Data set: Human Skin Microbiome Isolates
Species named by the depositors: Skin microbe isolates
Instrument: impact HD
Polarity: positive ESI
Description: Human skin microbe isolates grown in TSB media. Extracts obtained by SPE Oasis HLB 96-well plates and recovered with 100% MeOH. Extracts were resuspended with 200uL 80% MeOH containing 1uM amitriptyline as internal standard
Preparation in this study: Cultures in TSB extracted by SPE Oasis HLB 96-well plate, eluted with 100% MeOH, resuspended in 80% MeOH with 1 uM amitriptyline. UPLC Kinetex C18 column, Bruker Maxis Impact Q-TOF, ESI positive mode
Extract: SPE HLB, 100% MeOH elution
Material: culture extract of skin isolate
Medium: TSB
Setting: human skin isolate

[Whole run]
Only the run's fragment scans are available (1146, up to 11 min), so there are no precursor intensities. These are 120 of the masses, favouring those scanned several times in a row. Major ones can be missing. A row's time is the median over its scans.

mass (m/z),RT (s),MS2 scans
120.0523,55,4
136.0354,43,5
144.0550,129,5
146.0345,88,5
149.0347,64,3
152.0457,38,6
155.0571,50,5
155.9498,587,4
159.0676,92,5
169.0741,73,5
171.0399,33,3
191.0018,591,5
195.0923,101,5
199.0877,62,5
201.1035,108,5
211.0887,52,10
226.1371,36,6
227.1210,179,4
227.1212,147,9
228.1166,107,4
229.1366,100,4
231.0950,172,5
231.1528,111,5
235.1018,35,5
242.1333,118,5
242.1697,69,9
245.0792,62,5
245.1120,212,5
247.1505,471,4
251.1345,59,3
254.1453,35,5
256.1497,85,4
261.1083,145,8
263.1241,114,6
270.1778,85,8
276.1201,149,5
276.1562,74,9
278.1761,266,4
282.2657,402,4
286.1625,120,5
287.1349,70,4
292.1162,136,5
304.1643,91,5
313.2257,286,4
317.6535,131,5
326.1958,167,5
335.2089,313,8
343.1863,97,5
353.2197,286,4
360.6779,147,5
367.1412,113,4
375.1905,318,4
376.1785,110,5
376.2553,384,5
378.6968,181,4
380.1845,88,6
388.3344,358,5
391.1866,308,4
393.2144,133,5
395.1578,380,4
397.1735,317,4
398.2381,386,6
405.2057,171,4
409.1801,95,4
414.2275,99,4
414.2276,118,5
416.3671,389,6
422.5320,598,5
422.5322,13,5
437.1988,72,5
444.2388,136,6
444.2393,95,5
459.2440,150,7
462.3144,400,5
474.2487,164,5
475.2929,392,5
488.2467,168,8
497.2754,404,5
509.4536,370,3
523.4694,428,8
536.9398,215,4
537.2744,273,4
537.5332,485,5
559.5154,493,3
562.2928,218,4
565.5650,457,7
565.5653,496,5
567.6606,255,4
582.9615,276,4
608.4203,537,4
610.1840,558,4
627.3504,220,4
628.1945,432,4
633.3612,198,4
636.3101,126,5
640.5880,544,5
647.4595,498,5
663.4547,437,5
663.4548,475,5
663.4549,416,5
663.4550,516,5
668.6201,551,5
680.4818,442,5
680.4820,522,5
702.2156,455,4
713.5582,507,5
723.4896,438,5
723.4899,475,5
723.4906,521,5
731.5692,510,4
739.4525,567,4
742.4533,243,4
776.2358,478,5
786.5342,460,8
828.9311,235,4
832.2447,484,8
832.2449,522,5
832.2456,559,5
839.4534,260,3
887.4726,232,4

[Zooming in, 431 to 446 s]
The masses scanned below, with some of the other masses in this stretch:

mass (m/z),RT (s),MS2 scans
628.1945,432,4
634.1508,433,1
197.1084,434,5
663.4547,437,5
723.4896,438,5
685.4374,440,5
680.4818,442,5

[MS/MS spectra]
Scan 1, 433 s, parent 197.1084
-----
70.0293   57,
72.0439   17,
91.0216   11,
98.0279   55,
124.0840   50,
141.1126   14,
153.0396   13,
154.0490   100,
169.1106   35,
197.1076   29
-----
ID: No formula scored well. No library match.

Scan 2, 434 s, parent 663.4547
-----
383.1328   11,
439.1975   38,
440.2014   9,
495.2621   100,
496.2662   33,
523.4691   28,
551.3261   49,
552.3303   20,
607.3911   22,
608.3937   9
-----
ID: The ion is C42H64O4P+. A better scan would help confirm this.

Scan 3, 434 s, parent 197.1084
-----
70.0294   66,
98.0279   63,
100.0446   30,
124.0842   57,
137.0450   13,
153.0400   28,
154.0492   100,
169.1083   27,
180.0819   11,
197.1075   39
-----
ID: Neutral losses: NH3 to 180.0819. No formula scored well. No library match.

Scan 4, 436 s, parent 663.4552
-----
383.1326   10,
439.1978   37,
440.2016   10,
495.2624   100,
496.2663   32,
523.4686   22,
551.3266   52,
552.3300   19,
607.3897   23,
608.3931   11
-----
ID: The ion is C42H64O4P+. A better scan would help confirm this.

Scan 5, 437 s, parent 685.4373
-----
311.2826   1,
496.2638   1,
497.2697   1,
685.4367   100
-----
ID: The ion is C42H63NaO4P+. Another ion of the same compound would help confirm this.

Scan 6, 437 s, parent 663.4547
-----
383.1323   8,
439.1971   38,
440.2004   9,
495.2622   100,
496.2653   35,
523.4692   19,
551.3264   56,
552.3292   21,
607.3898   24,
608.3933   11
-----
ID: The ion is C42H64O4P+. A better scan would help confirm this.

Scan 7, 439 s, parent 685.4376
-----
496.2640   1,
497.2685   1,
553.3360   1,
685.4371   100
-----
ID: The ion is C42H63NaO4P+. Another ion of the same compound would help confirm this.

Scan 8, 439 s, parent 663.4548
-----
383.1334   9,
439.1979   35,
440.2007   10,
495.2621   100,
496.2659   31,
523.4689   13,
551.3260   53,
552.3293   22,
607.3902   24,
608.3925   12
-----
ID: The ion is C42H64O4P+. A better scan would help confirm this.

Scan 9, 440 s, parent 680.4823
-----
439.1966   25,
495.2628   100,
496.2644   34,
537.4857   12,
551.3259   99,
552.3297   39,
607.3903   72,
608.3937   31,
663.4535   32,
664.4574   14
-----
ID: Best ion formula, uncertain: C42H67NO4P+.

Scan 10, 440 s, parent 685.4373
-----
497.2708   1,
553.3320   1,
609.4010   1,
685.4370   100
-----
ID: Best ion formula, uncertain: C42H63NaO4P+. Another ion of the same compound would help confirm this.

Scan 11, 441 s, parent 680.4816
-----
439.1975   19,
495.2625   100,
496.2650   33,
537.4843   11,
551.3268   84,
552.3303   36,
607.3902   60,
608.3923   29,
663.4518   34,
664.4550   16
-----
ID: Best ion formula, uncertain: C42H67NO4P+.

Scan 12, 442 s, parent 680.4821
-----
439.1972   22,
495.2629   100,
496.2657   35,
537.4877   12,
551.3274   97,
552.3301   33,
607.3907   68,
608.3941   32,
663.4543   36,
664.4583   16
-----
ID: Best ion formula, uncertain: C42H67NO4P+.

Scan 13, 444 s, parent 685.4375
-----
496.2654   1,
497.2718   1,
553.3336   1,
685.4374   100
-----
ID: The ion is C42H63NaO4P+. Another ion of the same compound would help confirm this.

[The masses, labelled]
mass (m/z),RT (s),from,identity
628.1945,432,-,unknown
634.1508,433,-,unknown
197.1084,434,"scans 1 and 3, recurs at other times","unknown (perhaps background, or a peak's tail)"
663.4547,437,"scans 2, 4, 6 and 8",probably C42H64O4P+
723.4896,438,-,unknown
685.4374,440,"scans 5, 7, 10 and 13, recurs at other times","probably C42H63NaO4P+ (perhaps background, or a peak's tail)"
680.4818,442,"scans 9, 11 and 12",tentatively C42H67NO4P+